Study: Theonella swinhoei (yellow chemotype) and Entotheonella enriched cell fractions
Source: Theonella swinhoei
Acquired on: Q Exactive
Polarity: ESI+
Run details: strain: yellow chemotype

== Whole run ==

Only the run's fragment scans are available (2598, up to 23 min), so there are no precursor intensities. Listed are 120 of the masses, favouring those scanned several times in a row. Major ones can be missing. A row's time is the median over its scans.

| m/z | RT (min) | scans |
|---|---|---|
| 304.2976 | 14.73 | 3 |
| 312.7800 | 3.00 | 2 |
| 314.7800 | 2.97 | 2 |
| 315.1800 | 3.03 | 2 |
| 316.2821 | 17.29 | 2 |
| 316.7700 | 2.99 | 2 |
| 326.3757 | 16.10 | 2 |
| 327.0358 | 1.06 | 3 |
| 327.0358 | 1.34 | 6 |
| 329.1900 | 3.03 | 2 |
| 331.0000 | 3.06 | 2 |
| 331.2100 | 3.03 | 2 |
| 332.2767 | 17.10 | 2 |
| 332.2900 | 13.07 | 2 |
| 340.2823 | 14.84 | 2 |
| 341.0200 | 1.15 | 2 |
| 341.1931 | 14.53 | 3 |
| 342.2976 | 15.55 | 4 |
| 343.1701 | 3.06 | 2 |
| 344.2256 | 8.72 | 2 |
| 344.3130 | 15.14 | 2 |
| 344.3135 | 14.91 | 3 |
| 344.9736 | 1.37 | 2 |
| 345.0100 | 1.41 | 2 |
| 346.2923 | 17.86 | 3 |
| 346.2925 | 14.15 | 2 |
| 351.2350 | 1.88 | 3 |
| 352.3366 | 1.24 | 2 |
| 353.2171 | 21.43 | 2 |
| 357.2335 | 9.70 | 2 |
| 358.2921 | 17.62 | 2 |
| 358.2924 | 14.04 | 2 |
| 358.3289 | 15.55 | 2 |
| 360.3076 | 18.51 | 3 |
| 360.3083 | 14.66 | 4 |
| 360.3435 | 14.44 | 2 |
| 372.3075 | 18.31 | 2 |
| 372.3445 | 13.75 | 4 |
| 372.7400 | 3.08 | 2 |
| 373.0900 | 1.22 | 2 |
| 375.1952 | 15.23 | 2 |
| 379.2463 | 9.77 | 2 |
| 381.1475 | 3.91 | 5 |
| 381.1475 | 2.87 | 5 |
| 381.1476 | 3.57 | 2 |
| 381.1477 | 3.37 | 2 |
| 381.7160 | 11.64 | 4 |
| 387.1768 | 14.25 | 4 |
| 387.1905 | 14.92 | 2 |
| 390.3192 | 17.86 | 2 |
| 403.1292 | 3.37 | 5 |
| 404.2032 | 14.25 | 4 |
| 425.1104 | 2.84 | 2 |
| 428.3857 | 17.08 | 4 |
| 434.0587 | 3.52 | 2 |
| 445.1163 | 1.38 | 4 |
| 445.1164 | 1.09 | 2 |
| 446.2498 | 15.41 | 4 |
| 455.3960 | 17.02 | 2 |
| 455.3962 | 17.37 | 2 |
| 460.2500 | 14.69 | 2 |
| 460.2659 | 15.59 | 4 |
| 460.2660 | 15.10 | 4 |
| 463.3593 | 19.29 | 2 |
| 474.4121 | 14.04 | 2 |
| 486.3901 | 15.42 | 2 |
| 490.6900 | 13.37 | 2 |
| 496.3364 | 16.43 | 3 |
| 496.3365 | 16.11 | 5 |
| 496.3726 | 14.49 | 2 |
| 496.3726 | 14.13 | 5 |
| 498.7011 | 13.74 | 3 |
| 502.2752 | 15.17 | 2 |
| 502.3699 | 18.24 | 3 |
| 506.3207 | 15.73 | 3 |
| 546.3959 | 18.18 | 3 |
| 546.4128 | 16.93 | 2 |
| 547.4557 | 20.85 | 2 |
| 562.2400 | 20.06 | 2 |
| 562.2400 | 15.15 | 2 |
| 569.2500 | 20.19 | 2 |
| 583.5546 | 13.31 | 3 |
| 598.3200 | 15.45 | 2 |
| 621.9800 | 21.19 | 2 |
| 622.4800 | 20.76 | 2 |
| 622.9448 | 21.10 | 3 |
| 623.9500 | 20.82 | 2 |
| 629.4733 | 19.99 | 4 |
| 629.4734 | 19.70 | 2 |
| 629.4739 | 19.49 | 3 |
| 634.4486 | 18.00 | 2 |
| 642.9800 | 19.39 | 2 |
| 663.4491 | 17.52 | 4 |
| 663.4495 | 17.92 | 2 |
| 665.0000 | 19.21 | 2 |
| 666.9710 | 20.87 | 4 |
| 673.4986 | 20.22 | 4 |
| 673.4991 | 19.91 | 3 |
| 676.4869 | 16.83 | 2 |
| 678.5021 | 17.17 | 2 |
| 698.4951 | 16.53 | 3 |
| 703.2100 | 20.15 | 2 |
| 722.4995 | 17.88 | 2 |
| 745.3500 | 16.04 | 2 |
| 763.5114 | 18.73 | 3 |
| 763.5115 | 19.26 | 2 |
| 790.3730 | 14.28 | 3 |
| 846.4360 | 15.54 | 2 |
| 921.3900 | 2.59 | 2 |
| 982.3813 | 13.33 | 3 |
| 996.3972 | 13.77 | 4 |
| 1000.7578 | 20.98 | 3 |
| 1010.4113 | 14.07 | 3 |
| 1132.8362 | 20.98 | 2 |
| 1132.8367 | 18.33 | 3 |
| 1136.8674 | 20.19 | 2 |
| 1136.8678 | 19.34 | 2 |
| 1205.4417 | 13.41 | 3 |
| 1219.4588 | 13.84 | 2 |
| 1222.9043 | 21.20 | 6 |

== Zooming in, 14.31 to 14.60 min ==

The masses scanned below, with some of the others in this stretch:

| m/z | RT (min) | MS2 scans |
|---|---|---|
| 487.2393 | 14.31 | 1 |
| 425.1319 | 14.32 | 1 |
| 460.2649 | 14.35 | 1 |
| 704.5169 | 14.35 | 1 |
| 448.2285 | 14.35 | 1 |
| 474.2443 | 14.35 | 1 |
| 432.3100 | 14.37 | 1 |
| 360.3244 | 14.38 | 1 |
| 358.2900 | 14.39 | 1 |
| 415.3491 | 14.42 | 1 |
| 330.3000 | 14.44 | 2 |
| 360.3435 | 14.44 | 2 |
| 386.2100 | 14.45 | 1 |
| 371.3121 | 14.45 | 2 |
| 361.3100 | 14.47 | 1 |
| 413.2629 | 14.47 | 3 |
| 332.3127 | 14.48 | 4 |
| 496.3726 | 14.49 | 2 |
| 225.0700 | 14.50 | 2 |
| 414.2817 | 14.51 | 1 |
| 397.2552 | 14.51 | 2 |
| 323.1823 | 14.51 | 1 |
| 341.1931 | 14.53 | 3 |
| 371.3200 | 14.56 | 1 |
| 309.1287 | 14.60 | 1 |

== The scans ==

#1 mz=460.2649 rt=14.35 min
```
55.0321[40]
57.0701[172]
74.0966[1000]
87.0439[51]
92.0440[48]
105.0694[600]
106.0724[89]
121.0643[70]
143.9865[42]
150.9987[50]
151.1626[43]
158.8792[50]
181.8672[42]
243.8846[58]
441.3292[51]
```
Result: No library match. No confident formula. By mass alone: 121.0643 C8H9O+, 105.0694 C8H9+, 87.0439 C4H7O2+, 74.0966 C4H12N+, 57.0701 C4H9+.

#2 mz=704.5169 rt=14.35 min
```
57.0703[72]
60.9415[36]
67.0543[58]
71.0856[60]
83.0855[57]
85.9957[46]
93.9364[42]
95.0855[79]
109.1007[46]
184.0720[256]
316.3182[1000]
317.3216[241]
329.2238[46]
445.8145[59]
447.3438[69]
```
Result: Likely formula C38H74NO8P ([M+H]+, ion C38H75NO8P+). (p = 0.81).
Annotated peaks: 329.2238 = C25H29+; 316.3182 = C19H42NO2+; 184.0720 = C5H15NO4P+; 109.1007 = C8H13+; 95.0855 = C7H11+; 83.0855 = C6H11+; 71.0856 = C5H11+; 67.0543 = C5H7+; 57.0703 = C4H9+

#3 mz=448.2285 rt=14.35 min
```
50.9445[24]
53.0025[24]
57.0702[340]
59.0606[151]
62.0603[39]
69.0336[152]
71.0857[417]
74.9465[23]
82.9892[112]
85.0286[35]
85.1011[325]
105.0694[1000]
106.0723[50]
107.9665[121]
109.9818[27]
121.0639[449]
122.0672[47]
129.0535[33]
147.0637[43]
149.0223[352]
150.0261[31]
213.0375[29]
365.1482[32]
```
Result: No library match. No confident formula. By mass alone: 105.0694 C8H9+, 85.1011 C6H13+, 71.0857 C5H11+, 69.0336 C4H5O+, 59.0606 C2H7N2+, 57.0702 C4H9+.

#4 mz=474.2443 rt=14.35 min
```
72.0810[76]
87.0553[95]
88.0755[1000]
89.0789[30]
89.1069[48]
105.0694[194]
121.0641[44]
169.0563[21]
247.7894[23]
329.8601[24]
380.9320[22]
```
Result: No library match. No confident formula. By mass alone: 105.0694 C8H9+, 88.0755 C4H10NO+, 87.0553 C3H7N2O+, 72.0810 C4H10N+.

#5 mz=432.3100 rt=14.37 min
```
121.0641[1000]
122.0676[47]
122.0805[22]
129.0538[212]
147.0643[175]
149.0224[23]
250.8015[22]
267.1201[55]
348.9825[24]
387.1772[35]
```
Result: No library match. Formula candidates: C23H46NO4S+, score 0.14. By mass alone: 129.0538 C6H9O3+, 121.0641 C8H9O+.

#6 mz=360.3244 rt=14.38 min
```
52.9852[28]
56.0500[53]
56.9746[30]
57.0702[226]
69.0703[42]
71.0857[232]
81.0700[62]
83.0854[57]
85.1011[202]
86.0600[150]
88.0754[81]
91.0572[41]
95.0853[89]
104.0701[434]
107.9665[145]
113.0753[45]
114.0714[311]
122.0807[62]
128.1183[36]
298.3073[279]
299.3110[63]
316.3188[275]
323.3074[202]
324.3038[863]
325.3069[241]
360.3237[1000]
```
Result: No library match. No confident formula. Losses from the precursor: 2 H2O to 324.3038. By mass alone: 122.0807 C4H12NO3+, 104.0701 C4H10NO2+, 95.0853 C7H11+, 88.0754 C4H10NO+, 86.0600 C4H8NO+, 85.1011 C6H13+, 83.0854 C6H11+, 81.0700 C6H9+, 71.0857 C5H11+, 57.0702 C4H9+.

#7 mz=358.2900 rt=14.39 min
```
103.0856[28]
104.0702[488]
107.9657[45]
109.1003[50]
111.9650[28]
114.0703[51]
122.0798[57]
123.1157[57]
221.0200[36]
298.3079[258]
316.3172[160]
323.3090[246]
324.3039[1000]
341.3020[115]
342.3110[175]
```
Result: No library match. No confident formula. Losses from the precursor: H2S to 324.3039. By mass alone: 123.1157 C9H15+, 122.0798 C4H12NO3+, 104.0702 C4H10NO2+.

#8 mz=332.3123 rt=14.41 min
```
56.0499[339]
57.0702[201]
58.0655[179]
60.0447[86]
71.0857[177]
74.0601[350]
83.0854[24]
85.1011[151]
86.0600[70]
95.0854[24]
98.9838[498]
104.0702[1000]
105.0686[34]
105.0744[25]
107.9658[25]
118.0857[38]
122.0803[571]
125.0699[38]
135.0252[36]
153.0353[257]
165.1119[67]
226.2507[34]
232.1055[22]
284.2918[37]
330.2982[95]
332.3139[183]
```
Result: Best ion formula, uncertain: C19H42NO3+. (p = 0.51).
Annotated peaks: 332.3139 = C19H42NO3+ (precursor); 122.0803 = C4H12NO3+; 104.0702 = C4H10NO2+; 86.0600 = C4H8NO+; 85.1011 = C6H13+; 74.0601 = C3H8NO+; 71.0857 = C5H11+; 60.0447 = C2H6NO+; 58.0655 = C3H8N+; 57.0702 = C4H9+; 56.0499 = C3H6N+

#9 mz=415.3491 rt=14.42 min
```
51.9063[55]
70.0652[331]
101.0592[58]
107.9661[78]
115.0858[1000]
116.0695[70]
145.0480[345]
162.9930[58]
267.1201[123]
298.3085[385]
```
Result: Likely formula C23H46N2O4 ([M+H]+, ion C23H47N2O4+). (p = 0.74).
Structure candidates for C23H46N2O4 [M+H]+, most likely first: 3-hydroxyoctadecanoyl ornithine, CCCCCCCCCCCCCCCC(O)CC(=O)NC(CCCN)C(=O)O, p=0.28; CCCCCCCCCCCCCCCC(O)CC(=O)NCCCC(N)C(=O)O (in silico), p=0.03; not listed, p=0.69
Annotated peaks: 298.3085 = C19H40NO+; 145.0480 = C6H9O4+; 116.0695 = C5H10NO2+; 115.0858 = C5H11N2O+; 101.0592 = C5H9O2+; 70.0652 = C4H8N+

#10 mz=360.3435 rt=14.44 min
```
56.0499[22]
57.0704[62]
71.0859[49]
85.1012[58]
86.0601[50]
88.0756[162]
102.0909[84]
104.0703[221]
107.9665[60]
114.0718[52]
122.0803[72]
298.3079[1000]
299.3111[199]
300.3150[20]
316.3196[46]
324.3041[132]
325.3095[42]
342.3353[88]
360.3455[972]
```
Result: Likely formula C21H45NO3 ([M+H]+, ion C21H46NO3+). (p = 0.83).
Structure candidates for C21H45NO3 [M+H]+, most likely first: CCCCCCCCCCCCCCCN(CCO)CCOCCO (in silico), p=0.21; not listed, p=0.79
Annotated peaks: 360.3455 = C21H46NO3+ (precursor); 342.3353 = C21H44NO2+ (loss of H2O); 316.3196 = C19H42NO2+ (loss of C2H4O); 298.3079 = C19H40NO+ (loss of C2H6O2); 122.0803 = C4H12NO3+; 104.0703 = C4H10NO2+; 102.0909 = C5H12NO+; 88.0756 = C4H10NO+; 86.0601 = C4H8NO+; 85.1012 = C6H13+; 71.0859 = C5H11+; 57.0704 = C4H9+

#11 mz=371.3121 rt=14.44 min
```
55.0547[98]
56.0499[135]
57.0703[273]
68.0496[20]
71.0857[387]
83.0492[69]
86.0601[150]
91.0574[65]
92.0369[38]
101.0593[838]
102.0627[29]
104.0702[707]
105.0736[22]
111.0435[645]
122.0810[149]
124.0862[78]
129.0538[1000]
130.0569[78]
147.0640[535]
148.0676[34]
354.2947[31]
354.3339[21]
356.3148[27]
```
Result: Likely formula C22H42O4 ([M+H]+, ion C22H43O4+). (p = 0.96).
Annotated peaks: 147.0640 = C6H11O4+; 129.0538 = C6H9O3+; 111.0435 = C6H7O2+; 101.0593 = C5H9O2+; 83.0492 = C5H7O+; 71.0857 = C5H11+; 57.0703 = C4H9+; 55.0547 = C4H7+

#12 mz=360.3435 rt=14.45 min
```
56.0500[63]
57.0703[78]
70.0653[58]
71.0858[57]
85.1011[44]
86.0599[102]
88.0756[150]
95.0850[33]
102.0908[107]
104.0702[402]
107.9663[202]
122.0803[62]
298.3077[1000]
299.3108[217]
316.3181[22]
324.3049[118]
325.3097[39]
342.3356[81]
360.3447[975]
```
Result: Likely formula C21H45NO3 ([M+H]+, ion C21H46NO3+). (p = 0.81).
Structure candidates for C21H45NO3 [M+H]+, most likely first: CCCCCCCCCCCCCCCN(CCO)CCOCCO (in silico), p=0.21; not listed, p=0.79
Annotated peaks: 360.3447 = C21H46NO3+ (precursor); 342.3356 = C21H44NO2+ (loss of H2O); 298.3077 = C19H40NO+ (loss of C2H6O2); 122.0803 = C4H12NO3+; 104.0702 = C4H10NO2+; 102.0908 = C5H12NO+; 88.0756 = C4H10NO+; 86.0599 = C4H8NO+; 85.1011 = C6H13+; 71.0858 = C5H11+; 70.0653 = C4H8N+; 57.0703 = C4H9+; 56.0500 = C3H6N+

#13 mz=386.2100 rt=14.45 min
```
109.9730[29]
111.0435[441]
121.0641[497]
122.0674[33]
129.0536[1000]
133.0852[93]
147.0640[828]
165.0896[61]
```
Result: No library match. Formula candidates: C16H37NO5PS+, score 0.28. By mass alone: 133.0852 C6H13O3+, 121.0641 C8H9O+, 111.0435 C6H7O2+.

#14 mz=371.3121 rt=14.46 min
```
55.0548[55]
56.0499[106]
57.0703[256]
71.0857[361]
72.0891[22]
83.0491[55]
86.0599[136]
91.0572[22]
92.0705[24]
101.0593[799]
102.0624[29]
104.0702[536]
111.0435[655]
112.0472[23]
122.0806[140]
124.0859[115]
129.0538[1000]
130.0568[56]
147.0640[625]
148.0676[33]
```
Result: Likely Di(2-ethylhexyl) adipate, CCCCC(CC)COC(=O)CCCCC(=O)OCC(CC)CCCC (C22H42O4, [M+H]+). (p = 0.86).
Structure candidates for C22H42O4 [M+H]+, most likely first: Di(2-ethylhexyl) adipate, CCCCC(CC)COC(=O)CCCCC(=O)OCC(CC)CCCC, p=0.86; not listed, p=0.14
Annotated peaks: 147.0640 = C6H11O4+; 129.0538 = C6H9O3+; 111.0435 = C6H7O2+; 101.0593 = C5H9O2+; 83.0491 = C5H7O+; 71.0857 = C5H11+; 57.0703 = C4H9+ (piece *CCCC); 55.0548 = C4H7+

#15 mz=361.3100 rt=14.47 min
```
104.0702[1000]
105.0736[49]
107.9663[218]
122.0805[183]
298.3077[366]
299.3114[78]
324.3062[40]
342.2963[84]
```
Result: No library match. No confident formula. By mass alone: 122.0805 C4H12NO3+, 104.0702 C4H10NO2+.

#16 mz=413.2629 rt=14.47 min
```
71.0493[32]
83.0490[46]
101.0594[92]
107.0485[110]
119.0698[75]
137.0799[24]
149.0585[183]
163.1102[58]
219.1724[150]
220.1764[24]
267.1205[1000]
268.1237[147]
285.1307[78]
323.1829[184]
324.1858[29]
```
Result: Best ion formula, uncertain: C24H38NaO4+. This scan alone may not settle the call. Much of the strong signal is not assigned to this ion.

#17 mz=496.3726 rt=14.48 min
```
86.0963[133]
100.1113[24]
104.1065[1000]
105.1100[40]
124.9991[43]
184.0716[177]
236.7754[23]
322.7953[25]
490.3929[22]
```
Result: Probably LPC O-17:0, C25H54NO6P, as [M+H]+. (p = 0.80).
Annotated peaks: 184.0716 = C5H15NO4P+; 124.9991 = C2H6O4P+; 104.1065 = C5H14NO+; 86.0963 = C5H12N+

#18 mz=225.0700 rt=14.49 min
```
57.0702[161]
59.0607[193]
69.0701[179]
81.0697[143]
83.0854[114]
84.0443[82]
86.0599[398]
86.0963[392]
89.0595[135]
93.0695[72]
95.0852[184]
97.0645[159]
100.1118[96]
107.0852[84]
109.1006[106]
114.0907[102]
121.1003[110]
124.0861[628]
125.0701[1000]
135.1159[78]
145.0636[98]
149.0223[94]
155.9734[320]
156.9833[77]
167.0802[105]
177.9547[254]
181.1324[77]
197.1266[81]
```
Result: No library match. No confident formula. By mass alone: 121.1003 C9H13+, 109.1006 C8H13+, 107.0852 C8H11+, 97.0645 C6H9O+, 95.0852 C7H11+, 93.0695 C7H9+, 86.0599 C4H8NO+, 84.0443 C4H6NO+, 83.0854 C6H11+, 81.0697 C6H9+, 69.0701 C5H9+, 59.0607 C2H7N2+, 57.0702 C4H9+.

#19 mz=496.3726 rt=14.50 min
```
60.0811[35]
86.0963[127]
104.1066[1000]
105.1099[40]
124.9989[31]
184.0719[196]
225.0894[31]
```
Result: Probably LPC O-17:0, C25H54NO6P, as [M+H]+. (p = 0.80).
Annotated peaks: 184.0719 = C5H15NO4P+; 104.1066 = C5H14NO+; 86.0963 = C5H12N+

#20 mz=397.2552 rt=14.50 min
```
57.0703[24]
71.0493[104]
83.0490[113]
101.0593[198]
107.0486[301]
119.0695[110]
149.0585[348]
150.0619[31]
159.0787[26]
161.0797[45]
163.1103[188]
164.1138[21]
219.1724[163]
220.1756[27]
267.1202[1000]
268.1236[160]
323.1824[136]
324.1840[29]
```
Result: Likely CC(C)(C)c1cc(CCC(=O)OCC(CO)(CO)CO)cc(C(C)(C)C)c1O (C22H36O6, [M+H]+). (p = 0.70).
Structure candidates for C22H36O6 [M+H]+, most likely first: CC(C)(C)c1cc(CCC(=O)OCC(CO)(CO)CO)cc(C(C)(C)C)c1O, p=0.70; CC(C)(C)c1cc(CCC(=O)C(O)C(CO)(CO)CO)cc(C(C)(C)C)c1O, p=0.03; not listed, p=0.27
Annotated peaks: 323.1824 = C18H27O5+ (loss of C4H10O); 267.1202 = C14H19O5+; 219.1724 = C15H23O+ (piece *Cc1cc(C(C)(C)C)c(O)c(C(C)(C)C)c1); 163.1103 = C11H15O+; 161.0797 = C7H13O4+; 149.0585 = C9H9O2+; 119.0695 = C5H11O3+ (piece *CC(CO)(CO)CO); 107.0486 = C7H7O+ hydroxybenzyl; 101.0593 = C5H9O2+; 83.0490 = C5H7O+; 71.0493 = C4H7O+

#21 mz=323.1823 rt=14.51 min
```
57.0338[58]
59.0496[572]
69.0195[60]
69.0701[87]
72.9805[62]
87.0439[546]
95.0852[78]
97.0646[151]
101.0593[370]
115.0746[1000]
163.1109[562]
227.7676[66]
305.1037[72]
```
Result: Best ion formula, uncertain: C18H27O5+. Another ion of the same compound would help confirm this. (p = 0.56).
Annotated peaks: 163.1109 = C11H15O+; 115.0746 = C6H11O2+; 101.0593 = C5H9O2+; 97.0646 = C6H9O+; 95.0852 = C7H11+; 87.0439 = C4H7O2+; 69.0701 = C5H9+; 59.0496 = C3H7O+; 57.0338 = C3H5O+

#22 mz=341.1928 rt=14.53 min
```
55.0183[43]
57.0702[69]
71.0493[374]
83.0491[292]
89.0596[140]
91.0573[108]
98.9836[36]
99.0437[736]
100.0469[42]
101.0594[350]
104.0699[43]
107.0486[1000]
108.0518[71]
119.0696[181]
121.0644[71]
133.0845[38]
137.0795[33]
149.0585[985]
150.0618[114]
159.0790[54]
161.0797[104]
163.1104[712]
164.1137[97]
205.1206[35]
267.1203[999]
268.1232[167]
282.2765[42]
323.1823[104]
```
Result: Ion formula C18H29O6+; adduct and structure open. (p = 1.00).
Annotated peaks: 323.1823 = C18H27O5+ (loss of H2O); 267.1203 = C14H19O5+ (loss of C4H10O); 163.1104 = C11H15O+; 161.0797 = C7H13O4+; 159.0790 = C11H11O+; 149.0585 = C9H9O2+; 121.0644 = C8H9O+; 119.0696 = C5H11O3+; 107.0486 = C7H7O+; 101.0594 = C5H9O2+; 99.0437 = C5H7O2+; 89.0596 = C4H9O2+; 83.0491 = C5H7O+; 71.0493 = C4H7O+; 57.0702 = C4H9+; 55.0183 = C3H3O+

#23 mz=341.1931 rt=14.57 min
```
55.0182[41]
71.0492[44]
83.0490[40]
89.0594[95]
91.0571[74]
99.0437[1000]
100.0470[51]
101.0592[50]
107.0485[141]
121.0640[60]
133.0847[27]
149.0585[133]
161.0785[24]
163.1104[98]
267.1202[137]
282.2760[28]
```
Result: Likely formula C18H28O6 ([M+H]+, ion C18H29O6+). (p = 0.74).
Structure candidates for C18H28O6 [M+H]+, most likely first: CC(C)(C)c1cc(CCC(=O)OCC(CO)(CO)CO)ccc1O (in silico), p=0.16; not listed, p=0.84
Annotated peaks: 267.1202 = C14H19O5+ (loss of C4H10O); 163.1104 = C11H15O+; 149.0585 = C9H9O2+; 121.0640 = C8H9O+; 107.0485 = C7H7O+; 101.0592 = C5H9O2+; 99.0437 = C5H7O2+; 89.0594 = C4H9O2+; 83.0490 = C5H7O+; 71.0492 = C4H7O+; 55.0182 = C3H3O+

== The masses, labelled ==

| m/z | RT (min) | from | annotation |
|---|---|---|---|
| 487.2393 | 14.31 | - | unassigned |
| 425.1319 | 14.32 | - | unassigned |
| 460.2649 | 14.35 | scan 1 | unassigned |
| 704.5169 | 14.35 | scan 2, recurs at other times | probably C38H74NO8P [M+H]+ (perhaps background, or a peak's tail) |
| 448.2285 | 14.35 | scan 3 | unassigned |
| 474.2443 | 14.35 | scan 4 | unassigned |
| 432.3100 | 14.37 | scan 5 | unassigned |
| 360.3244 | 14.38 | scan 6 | unassigned |
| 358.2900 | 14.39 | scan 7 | unassigned |
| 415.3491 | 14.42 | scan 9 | probably C23H46N2O4 [M+H]+ |
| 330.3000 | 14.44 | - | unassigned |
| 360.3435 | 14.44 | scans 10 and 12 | probably C21H45NO3 [M+H]+ |
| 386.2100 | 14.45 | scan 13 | unassigned |
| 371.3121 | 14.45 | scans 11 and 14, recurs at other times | likely Di(2-ethylhexyl) adipate, C22H42O4 [M+H]+, usually a lab contaminant (perhaps background, or a peak's tail) |
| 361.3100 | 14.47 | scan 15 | unassigned |
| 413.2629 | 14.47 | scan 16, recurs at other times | tentatively C24H38NaO4+ (the spectrum may be mixed) (perhaps background, or a peak's tail) |
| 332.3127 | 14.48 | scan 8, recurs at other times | tentatively C19H42NO3+ (perhaps background, or a peak's tail) |
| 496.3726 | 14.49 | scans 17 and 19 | likely LPC O-17:0, C25H54NO6P [M+H]+ |
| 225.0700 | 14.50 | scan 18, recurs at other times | unassigned (perhaps background, or a peak's tail) |
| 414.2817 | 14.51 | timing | probably [M+NH4]+ of the molecule that gives 397.2552 (C22H36O6), usually a lab contaminant |
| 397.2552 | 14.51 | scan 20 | likely CC(C)(C)c1cc(CCC(=O)OCC(CO)(CO)CO)cc(C(C)(C)C)c1O, C22H36O6 [M+H]+, usually a lab contaminant |
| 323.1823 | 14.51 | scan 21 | tentatively C18H27O5+ |
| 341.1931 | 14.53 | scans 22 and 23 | probably C18H28O6 [M+H]+ |
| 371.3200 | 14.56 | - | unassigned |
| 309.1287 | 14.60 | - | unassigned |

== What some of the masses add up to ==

- At 14.51 min, 2 masses probably come from one molecule, likely CC(C)(C)c1cc(CCC(=O)OCC(CO)(CO)CO)cc(C(C)(C)C)c1O (C22H36O6), usually a lab contaminant: 397.2552 [M+H]+ and 414.2817 [M+NH4]+.